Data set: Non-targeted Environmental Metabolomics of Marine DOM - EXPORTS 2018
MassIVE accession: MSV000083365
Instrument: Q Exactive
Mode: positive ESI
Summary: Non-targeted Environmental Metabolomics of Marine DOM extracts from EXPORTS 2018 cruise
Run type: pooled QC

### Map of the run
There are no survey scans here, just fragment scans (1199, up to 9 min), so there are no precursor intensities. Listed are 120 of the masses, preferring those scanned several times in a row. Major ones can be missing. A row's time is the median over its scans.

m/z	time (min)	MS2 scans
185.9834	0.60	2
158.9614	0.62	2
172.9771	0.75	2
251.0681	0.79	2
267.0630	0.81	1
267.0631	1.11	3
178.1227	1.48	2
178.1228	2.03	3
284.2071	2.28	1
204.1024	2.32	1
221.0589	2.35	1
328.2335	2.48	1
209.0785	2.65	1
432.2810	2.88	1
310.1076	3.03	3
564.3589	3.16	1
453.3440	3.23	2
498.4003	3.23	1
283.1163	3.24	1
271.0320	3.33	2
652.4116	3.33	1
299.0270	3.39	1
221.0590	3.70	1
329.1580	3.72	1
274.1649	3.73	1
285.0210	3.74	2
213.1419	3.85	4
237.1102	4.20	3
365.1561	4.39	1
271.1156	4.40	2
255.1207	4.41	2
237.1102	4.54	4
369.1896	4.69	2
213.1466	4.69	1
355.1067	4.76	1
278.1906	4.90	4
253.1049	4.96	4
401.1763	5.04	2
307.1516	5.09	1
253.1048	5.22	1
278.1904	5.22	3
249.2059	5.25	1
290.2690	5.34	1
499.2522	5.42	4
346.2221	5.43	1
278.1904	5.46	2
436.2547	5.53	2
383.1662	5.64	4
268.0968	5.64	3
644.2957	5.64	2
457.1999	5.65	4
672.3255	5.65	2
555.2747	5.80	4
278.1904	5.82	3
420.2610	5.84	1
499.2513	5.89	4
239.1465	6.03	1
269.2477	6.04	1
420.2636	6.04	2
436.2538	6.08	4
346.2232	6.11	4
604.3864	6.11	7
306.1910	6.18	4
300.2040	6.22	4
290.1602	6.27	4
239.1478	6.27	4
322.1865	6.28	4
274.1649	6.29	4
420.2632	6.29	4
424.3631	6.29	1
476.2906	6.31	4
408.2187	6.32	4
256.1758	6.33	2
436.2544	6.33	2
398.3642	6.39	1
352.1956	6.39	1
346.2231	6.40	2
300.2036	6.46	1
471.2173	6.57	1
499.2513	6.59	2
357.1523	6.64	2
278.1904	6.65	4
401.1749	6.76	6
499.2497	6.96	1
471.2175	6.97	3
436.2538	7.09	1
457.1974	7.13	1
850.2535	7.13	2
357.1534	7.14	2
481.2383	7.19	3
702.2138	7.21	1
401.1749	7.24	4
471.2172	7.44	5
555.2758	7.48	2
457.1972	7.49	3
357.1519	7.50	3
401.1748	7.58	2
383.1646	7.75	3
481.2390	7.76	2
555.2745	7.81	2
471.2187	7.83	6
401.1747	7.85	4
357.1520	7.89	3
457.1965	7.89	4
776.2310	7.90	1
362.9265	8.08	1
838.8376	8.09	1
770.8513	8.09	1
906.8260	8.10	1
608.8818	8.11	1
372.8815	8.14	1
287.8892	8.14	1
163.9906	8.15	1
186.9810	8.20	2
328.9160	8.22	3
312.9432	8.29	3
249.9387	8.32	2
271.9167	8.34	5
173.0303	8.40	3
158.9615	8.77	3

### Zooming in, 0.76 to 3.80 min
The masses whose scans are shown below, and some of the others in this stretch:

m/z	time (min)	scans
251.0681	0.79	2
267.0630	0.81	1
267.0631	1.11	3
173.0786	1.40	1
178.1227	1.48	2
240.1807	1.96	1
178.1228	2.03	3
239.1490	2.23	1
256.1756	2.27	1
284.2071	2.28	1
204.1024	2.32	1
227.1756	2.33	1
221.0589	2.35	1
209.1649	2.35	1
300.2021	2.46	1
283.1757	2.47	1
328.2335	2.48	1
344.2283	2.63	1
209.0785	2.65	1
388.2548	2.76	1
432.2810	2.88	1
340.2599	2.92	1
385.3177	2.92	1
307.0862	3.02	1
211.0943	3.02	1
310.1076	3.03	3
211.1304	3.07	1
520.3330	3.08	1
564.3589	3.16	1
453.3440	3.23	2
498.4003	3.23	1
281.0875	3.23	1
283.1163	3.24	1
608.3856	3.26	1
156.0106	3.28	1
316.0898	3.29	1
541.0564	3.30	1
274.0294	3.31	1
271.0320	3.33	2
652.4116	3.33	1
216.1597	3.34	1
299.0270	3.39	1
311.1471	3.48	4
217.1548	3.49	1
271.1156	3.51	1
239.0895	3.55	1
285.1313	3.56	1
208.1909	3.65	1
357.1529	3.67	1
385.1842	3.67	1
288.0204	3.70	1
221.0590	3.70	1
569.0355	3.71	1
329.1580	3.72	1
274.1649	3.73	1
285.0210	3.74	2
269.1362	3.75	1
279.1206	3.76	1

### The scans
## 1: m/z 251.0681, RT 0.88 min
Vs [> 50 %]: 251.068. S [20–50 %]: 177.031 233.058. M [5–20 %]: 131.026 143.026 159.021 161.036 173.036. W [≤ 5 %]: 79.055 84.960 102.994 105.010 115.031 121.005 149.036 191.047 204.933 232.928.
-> [M+H]+ of C9H15O6P; best candidate, uncertain: TCEP, O=C(O)CCP(CCC(=O)O)CCC(=O)O. (p = 0.59). Likely class: Carboxylic acids and derivatives.
Structure candidates for C9H15O6P [M+H]+, most likely first: TCEP, O=C(O)CCP(CCC(=O)O)CCC(=O)O 0.59; C=C(CP(CCC(=O)O)CCC(=O)O)OO 0.05; not listed 0.36
Assigned peaks: 79.055: C6H7+; 121.005: C3H6O3P+; 159.021: C6H8O3P+ loss of C3H8O3; 161.036: C6H10O3P+ loss of C3H6O3; 173.036: C7H10O3P+ loss of C2H6O3; 177.031: C6H10O4P+ loss of C3H6O2; 191.047: C7H12O4P+ loss of C2H4O2; 233.058: C9H14O5P+ loss of H2O; 251.068: C9H16O6P+ precursor

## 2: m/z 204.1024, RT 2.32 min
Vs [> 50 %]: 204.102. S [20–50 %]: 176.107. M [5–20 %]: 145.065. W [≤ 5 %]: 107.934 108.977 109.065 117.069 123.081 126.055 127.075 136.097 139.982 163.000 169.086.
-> Formula candidates: C12H14NO2+ 0.82. Under C12H14NO2+: assigned ions: 176.107 C11H14NO+, 145.065 C10H9O+, 109.065 C7H9O+. Losses from the precursor: CO to 176.107.

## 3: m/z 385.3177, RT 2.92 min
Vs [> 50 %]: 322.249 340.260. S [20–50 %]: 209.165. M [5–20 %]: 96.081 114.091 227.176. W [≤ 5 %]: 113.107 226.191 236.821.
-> Formula candidates: C20H41N4O3+ 0.79. Top candidate: [M+H]+ of C20H40N4O3. Under C20H41N4O3+: assigned product ions: 340.260 C18H34N3O3+, 322.249 C18H32N3O2+, 227.176 C12H23N2O2+, 209.165 C12H21N2O+, 114.091 C6H12NO+, 96.081 C6H10N+. Losses from the precursor: C2H7N to 340.260.

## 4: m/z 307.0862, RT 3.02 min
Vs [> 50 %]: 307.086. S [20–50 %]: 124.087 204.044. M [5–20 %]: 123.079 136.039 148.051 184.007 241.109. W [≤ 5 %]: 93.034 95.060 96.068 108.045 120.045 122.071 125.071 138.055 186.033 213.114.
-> [M+H]+ of C13H14N4O3S, probably Cc1cc(C)nc(NS(=O)(=O)c2ccc(NC=O)cc2)n1. (p = 0.73). Likely class: Benzene and substituted derivatives.
Structure candidates for C13H14N4O3S [M+H]+, most likely first: Cc1cc(C)nc(NS(=O)(=O)c2ccc(NC=O)cc2)n1 0.73; not listed 0.27
Assigned peaks: 93.034: C6H5O+; 108.045: C6H6NO+; 120.045: C7H6NO+ (piece *c1ccc(NC=O)cc1); 122.071: C6H8N3+ (piece *Nc1nc(C)cc(C)n1); 124.087: C6H10N3+ (piece *Nc1nc(C)cc(C)n1); 136.039: C7H6NO2+; 138.055: C7H8NO2+; 148.051: C7H6N3O+; 184.007: C7H6NO3S+ (piece *S(=O)(=O)c1ccc(NC=O)cc1); 204.044: C6H10N3O3S+; 241.109: C13H13N4O+ loss of H2O2S; 307.086: C13H15N4O3S+ precursor

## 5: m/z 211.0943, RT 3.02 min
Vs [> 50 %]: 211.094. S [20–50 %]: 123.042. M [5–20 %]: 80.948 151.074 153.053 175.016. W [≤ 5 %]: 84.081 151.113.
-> Likely formula C9H16O4 ([M+Na]+, ion C9H16NaO4+). (p = 0.71).
Assigned peaks: 151.074: C7H12NaO2+ loss of C2H4O2; 153.053: C6H10NaO3+ loss of C3H6O; 211.094: C9H16NaO4+ precursor

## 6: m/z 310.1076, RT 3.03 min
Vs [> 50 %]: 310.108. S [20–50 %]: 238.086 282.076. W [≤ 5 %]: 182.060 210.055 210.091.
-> Ion formula probably C18H16NO4+. (p = 0.58).
Assigned peaks: 210.055: C13H8NO2+; 210.091: C14H12NO+; 238.086: C15H12NO2+ loss of C3H4O2; 282.076: C16H12NO4+ loss of C2H4; 310.108: C18H16NO4+ precursor

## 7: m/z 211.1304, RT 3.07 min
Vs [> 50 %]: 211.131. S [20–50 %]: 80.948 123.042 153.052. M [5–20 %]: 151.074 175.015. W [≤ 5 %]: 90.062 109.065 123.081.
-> Ion formula C10H20NaO3+; adduct and structure open. (p = 0.94).
Assigned peaks: 109.065: C7H9O+; 151.074: C7H12NaO2+ loss of C3H8O; 153.052: C6H10NaO3+ loss of C4H10; 211.131: C10H20NaO3+ precursor

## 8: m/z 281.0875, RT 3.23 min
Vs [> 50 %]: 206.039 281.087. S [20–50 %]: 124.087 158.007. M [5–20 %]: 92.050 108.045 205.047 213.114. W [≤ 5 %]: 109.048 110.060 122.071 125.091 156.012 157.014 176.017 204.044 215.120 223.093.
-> Small ions: 124.087 C6H10N3+, 108.045 C6H6NO+, 92.050 C6H6N+.

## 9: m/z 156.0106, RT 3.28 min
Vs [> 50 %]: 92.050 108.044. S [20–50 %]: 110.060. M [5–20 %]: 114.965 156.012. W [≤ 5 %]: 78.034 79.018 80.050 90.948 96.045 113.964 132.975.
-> Small ions: 108.044 C6H6NO+, 92.050 C6H6N+.

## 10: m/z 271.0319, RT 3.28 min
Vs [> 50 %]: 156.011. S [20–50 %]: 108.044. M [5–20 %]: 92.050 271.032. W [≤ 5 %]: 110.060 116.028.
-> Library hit: sulfamethizole; C9H10N4O2S2; [M+H]+; Cc1nnc(NS(=O)(=O)c2ccc(N)cc2)s1. Regioisomers cannot be ruled out by MS2. Compound class: Benzenoids / Benzene and substituted derivatives.
Assigned peaks: 92.050: C6H6N+ (piece *c1ccc(N)cc1); 108.044: C6H6NO+; 110.060: C6H8NO+; 116.028: C3H6N3S+; 156.011: C6H6NO2S+ (piece *S(=O)(=O)c1ccc(N)cc1); 271.032: C9H11N4O2S2+ precursor

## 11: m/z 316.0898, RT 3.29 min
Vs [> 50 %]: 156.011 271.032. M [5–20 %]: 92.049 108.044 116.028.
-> Losses from the precursor: C2H7N to 271.032. Small ions: 108.044 C6H6NO+, 92.049 C6H6N+.

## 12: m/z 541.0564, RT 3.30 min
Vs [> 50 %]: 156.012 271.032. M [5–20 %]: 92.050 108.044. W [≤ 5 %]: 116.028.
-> Appears at about the same time as scan 10, and the two masses fit one molecule, C9H10N4O2S2, as [M+H]+ there and [2M+H]+ here. Going by this scan only: The ion at 271.032 would be the monomer if this is a proton-bound dimer. Small ions: 108.044 C6H6NO+, 92.050 C6H6N+.

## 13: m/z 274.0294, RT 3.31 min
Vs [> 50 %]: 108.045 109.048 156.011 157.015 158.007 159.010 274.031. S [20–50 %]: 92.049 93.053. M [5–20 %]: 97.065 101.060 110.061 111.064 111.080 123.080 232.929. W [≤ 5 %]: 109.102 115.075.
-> Small ions: 108.045 C6H6NO+, 92.049 C6H6N+.

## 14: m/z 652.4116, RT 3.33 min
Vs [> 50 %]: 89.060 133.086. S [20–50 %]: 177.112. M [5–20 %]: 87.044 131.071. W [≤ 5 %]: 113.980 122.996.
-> [M+NH4]+ of C28H58O15, probably HO-PEG14-OH, OCCOCCOCCOCCOCCOCCOCCOCCOCCOCCOCCOCCOCCOCCO. (p = 0.86). Likely class: Organooxygen compounds.
Structure candidates for C28H58O15 [M+NH4]+, most likely first: HO-PEG14-OH, OCCOCCOCCOCCOCCOCCOCCOCCOCCOCCOCCOCCOCCOCCO 0.86; not listed 0.14
Assigned peaks: 87.044: C4H7O2+; 89.060: C4H9O2+ (piece *CCOCCO); 131.071: C6H11O3+; 133.086: C6H13O3+ (piece *CCOCCOCCO); 177.112: C8H17O4+ (piece *CCOCCOCCOCCO)

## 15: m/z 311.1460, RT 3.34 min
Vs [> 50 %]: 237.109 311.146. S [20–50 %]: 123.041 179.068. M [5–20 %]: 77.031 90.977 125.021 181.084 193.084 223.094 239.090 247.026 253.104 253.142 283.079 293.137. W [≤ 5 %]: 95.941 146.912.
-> Likely formula C14H24O6 ([M+Na]+, ion C14H24NaO6+). (p = 0.94).
Assigned peaks: 125.021: C4H6NaO3+; 181.084: C8H14NaO3+; 193.084: C9H14NaO3+; 223.094: C10H16NaO4+ loss of C4H8O2; 237.109: C11H18NaO4+ loss of C3H6O2; 239.090: C10H16NaO5+ loss of C4H8O; 253.104: C11H18NaO5+ loss of C3H6O; 253.142: C12H22NaO4+ loss of C2H2O2; 293.137: C14H22NaO5+ loss of H2O; 311.146: C14H24NaO6+ precursor

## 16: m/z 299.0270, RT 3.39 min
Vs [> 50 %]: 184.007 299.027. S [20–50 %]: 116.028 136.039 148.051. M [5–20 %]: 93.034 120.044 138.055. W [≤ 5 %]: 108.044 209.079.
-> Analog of sulfamethizole (Cc1nnc(NS(=O)(=O)c2ccc(N)cc2)s1); mass difference +27.9949, +CO. That gives C10H10N4O3S2 ([M+H]+). Treat the relationship as a lead only.
Assigned peaks: 93.034: C6H5O+; 108.044: C6H6NO+; 116.028: C3H6N3S+; 120.044: C7H6NO+; 136.039: C7H6NO2+; 138.055: C7H8NO2+; 148.051: C7H6N3O+; 184.007: C7H6NO3S+; 299.027: C10H11N4O3S2+ precursor

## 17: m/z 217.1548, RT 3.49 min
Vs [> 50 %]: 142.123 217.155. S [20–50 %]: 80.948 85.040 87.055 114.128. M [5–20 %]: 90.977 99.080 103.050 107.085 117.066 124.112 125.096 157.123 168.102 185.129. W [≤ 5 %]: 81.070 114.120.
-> Ion formula probably C10H21N2O3+. (p = 0.79).
Assigned peaks: 81.070: C6H9+; 85.040: C3H5N2O+; 87.055: C3H7N2O+; 99.080: C6H11O+; 103.050: C3H7N2O2+; 107.085: C8H11+; 114.128: C7H16N+; 117.066: C4H9N2O2+; 124.112: C8H14N+ loss of C2H7NO3; 125.096: C8H13O+ loss of C2H8N2O2; 142.123: C8H16NO+ loss of C2H5NO2; 157.123: C9H17O2+ loss of CH4N2O; 168.102: C9H14NO2+; 185.129: C9H17N2O2+ loss of CH4O; 217.155: C10H21N2O3+ precursor

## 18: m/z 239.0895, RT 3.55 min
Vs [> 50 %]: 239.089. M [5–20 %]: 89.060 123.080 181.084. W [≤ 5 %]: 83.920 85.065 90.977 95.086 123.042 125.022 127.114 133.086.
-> Formula candidates: C10H16NaO5+ 0.10. Small ions: 133.086 C6H13O3+, 95.086 C7H11+, 89.060 C4H9O2+, 85.065 C5H9O+.

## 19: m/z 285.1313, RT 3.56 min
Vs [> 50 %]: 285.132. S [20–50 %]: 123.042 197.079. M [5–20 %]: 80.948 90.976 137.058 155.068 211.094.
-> Ion formula probably C12H22NaO6+. (p = 0.83).
Assigned peaks: 155.068: C6H12NaO3+; 197.079: C8H14NaO4+ loss of C4H8O2; 211.094: C9H16NaO4+ loss of C3H6O2; 285.132: C12H22NaO6+ precursor

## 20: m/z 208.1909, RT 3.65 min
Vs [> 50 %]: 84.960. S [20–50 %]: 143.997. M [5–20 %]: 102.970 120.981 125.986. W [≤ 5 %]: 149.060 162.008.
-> Ion formula probably C10H26NO3+. This spectrum alone may not be enough to confirm it. Much of the strong signal is not assigned to this ion.

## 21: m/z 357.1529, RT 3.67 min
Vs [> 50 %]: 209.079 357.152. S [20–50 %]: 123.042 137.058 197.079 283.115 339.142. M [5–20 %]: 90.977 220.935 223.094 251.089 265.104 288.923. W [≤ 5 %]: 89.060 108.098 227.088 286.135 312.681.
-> Ion formula probably C15H26NaO8+. (p = 0.65).
Assigned peaks: 89.060: C4H9O2+; 197.079: C8H14NaO4+; 209.079: C9H14NaO4+; 223.094: C10H16NaO4+; 251.089: C11H16NaO5+; 265.104: C12H18NaO5+ loss of C3H8O3; 283.115: C12H20NaO6+ loss of C3H6O2; 339.142: C15H24NaO7+ loss of H2O; 357.152: C15H26NaO8+ precursor

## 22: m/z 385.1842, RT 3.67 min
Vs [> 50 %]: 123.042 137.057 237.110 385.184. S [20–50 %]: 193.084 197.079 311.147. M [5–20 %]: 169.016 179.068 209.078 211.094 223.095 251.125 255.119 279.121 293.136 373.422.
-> Ion formula probably C17H30NaO8+. (p = 0.62).
Assigned peaks: 193.084: C9H14NaO3+; 197.079: C8H14NaO4+; 209.078: C9H14NaO4+; 211.094: C9H16NaO4+; 223.095: C10H16NaO4+; 237.110: C11H18NaO4+; 251.125: C12H20NaO4+; 279.121: C13H20NaO5+; 293.136: C14H22NaO5+ loss of C3H8O3; 311.147: C14H24NaO6+ loss of C3H6O2; 385.184: C17H30NaO8+ precursor

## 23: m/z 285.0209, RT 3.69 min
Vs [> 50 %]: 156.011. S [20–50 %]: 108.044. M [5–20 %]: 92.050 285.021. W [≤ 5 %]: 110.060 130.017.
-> Level 2: Sulfachloropyridazine | C10H9ClN4O2S | [M+H]+ | Nc1ccc(S(=O)(=O)Nc2ccc(Cl)nn2)cc1. Belongs to Benzene and substituted derivatives.
Assigned peaks: 92.050: C6H6N+ (piece *c1ccc(N)cc1); 108.044: C6H6NO+; 110.060: C6H8NO+; 130.017: C4H5ClN3+ (piece *Nc1ccc(Cl)nn1); 156.011: C6H6NO2S+ (piece *S(=O)(=O)c1ccc(N)cc1); 285.021: C10H10ClN4O2S+ precursor

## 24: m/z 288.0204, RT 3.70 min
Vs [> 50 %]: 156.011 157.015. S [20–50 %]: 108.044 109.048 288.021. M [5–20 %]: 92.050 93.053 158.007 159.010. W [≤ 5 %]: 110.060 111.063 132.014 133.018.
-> [M+H]+ of C10H10ClN3O3S, probably Cc1onc(NS(=O)(=O)c2ccc(N)cc2)c1Cl. (p = 0.73).
Structure candidates for C10H10ClN3O3S [M+H]+, most likely first: Cc1onc(NS(=O)(=O)c2ccc(N)cc2)c1Cl 0.73; not listed 0.27
Assigned peaks: 92.050: C6H6N+ (piece *c1ccc(N)cc1); 108.044: C6H6NO+; 156.011: C6H6NO2S+ (piece *S(=O)(=O)c1ccc(N)cc1); 159.010: C6H7O3S+; 288.021: C10H11ClN3O3S+ precursor

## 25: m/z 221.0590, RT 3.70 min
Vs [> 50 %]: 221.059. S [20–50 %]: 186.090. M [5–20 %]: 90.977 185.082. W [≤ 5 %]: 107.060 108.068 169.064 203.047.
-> Likely formula C10H9ClN4 ([M+H]+, ion C10H10ClN4+). (p = 0.87).
Structure candidates for C10H9ClN4 [M+H]+, most likely first: 4-N-(6-chloropyridazin-3-yl)benzene-1,4-diamine, Nc1ccc(Nc2ccc(Cl)nn2)cc1 0.07; Nc1ccc(Nc2nccc(Cl)n2)cc1 (in silico) 0.06; 4-N-(5-chloropyrimidin-2-yl)benzene-1,4-diamine, Nc1ccc(Nc2ncc(Cl)cn2)cc1 0.06; not listed 0.81
Assigned peaks: 185.082: C10H9N4+ loss of HCl; 186.090: C10H10N4+•; 221.059: C10H10ClN4+ precursor

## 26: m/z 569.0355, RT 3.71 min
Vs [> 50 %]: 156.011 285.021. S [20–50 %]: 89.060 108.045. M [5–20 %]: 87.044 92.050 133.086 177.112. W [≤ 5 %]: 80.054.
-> Elutes with scan 23, and together they fit one molecule, C10H9ClN4O2S, as [M+H]+ there and [2M+H]+ here. So this ion is probably C20H19Cl2N8O4S2+.
Assigned peaks: 87.044: C4H7O2+; 92.050: C6H6N+; 108.045: C6H6NO+

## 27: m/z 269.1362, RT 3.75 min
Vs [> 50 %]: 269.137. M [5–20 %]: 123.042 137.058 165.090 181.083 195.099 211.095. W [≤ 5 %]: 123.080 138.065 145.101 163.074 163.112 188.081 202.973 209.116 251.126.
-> Likely formula C12H22O5 ([M+Na]+, ion C12H22NaO5+). (p = 0.84).
Assigned peaks: 145.101: C11H13+; 163.074: C8H12NaO2+; 163.112: C11H15O+; 181.083: C8H14NaO3+ loss of C4H8O2; 195.099: C9H16NaO3+ loss of C3H6O2; 211.095: C9H16NaO4+ loss of C3H6O; 251.126: C12H20NaO4+ loss of H2O; 269.137: C12H22NaO5+ precursor

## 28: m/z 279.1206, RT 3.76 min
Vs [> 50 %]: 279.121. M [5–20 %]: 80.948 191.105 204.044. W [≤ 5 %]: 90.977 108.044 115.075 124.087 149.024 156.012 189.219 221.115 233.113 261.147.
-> Ion formula C13H20NaO5+; adduct and structure open. Another ion of the same compound would help confirm this.

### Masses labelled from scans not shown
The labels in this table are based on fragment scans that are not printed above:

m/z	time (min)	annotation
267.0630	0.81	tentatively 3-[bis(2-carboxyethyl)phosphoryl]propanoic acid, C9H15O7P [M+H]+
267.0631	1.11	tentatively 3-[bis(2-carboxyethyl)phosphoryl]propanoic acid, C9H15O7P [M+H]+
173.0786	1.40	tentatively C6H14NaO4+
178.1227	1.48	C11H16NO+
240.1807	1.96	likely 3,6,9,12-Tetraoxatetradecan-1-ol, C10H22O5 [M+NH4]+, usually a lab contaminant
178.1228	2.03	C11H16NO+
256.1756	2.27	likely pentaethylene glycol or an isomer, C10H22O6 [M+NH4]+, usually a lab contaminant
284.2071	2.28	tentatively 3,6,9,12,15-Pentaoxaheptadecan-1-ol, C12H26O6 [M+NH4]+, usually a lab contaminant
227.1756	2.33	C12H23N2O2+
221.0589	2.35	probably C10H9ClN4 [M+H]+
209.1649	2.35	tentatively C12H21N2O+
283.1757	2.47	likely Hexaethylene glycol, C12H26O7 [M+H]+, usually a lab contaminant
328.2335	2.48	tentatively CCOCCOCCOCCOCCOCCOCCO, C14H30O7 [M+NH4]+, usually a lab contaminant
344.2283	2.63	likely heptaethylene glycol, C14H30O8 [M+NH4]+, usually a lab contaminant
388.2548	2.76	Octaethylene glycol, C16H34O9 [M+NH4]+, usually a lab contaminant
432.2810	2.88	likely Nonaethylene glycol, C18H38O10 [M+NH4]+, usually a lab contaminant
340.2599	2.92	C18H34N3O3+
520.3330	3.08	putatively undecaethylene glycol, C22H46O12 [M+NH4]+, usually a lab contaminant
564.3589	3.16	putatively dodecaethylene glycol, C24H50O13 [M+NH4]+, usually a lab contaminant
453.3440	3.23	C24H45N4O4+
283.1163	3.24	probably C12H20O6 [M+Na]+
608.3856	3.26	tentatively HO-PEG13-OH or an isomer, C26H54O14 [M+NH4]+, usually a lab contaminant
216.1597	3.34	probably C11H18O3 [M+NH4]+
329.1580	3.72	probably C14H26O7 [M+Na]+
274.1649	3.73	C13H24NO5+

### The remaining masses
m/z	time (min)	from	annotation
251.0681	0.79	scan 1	tentatively TCEP, C9H15O6P [M+H]+, usually a lab contaminant
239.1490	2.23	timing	probably [M+H]+ of the molecule that gives 256.1756 (likely pentaethylene glycol or an isomer), usually a lab contaminant
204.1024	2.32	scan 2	unlabelled
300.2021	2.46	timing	probably [M+NH4]+ of the molecule that gives 283.1757 (likely Hexaethylene glycol), usually a lab contaminant
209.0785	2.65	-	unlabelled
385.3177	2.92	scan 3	unlabelled
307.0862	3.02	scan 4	likely Cc1cc(C)nc(NS(=O)(=O)c2ccc(NC=O)cc2)n1, C13H14N4O3S [M+H]+
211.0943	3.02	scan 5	probably C9H16O4 [M+Na]+
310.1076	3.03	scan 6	tentatively C18H16NO4+
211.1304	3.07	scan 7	C10H20NaO3+
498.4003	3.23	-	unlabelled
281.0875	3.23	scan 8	unlabelled
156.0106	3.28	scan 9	unlabelled
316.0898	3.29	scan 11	unlabelled
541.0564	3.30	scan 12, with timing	probably [2M+H]+ of the molecule that gives 271.0320 (putatively sulfamethizole), often an added standard
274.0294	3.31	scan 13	unlabelled
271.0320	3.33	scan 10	putatively sulfamethizole, C9H10N4O2S2 [M+H]+, often an added standard
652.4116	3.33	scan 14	likely HO-PEG14-OH, C28H58O15 [M+NH4]+, usually a lab contaminant
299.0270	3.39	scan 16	probably C10H10N4O3S2 [M+H]+
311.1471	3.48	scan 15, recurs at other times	probably C14H24O6 [M+Na]+ (perhaps background, or a peak's tail)
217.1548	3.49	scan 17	tentatively C10H21N2O3+
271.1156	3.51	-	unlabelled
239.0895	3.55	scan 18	unlabelled
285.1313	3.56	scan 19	tentatively C12H22NaO6+
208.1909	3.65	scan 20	tentatively C10H26NO3+ (the spectrum may be mixed)
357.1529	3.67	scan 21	tentatively C15H26NaO8+
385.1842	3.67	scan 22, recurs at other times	tentatively C17H30NaO8+ (perhaps background, or a peak's tail)
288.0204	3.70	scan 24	likely Cc1onc(NS(=O)(=O)c2ccc(N)cc2)c1Cl, C10H10ClN3O3S [M+H]+, often an added standard
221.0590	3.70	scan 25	probably C10H9ClN4 [M+H]+
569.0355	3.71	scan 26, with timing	probably [2M+H]+ of the molecule that gives 285.0210 (putatively Sulfachloropyridazine), often an added standard
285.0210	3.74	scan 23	putatively Sulfachloropyridazine, C10H9ClN4O2S [M+H]+, often an added standard
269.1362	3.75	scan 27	probably C12H22O5 [M+Na]+
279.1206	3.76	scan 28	probably C13H20NaO5+

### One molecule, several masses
- At 2.27 min, 2 masses probably come from one molecule, likely pentaethylene glycol or an isomer (C10H22O6), usually a lab contaminant: 256.1756 [M+NH4]+ and 239.1490 [M+H]+.
- At 2.47 min, 2 masses probably come from one molecule, likely Hexaethylene glycol (C12H26O7), usually a lab contaminant: 283.1757 [M+H]+ and 300.2021 [M+NH4]+.
- At 3.33 min, 2 masses probably come from one molecule, putatively sulfamethizole (C9H10N4O2S2), often an added standard: 271.0320 [M+H]+ and 541.0564 [2M+H]+.
- At 3.74 min, 2 masses probably come from one molecule, putatively Sulfachloropyridazine (C10H9ClN4O2S), often an added standard: 285.0210 [M+H]+ and 569.0355 [2M+H]+.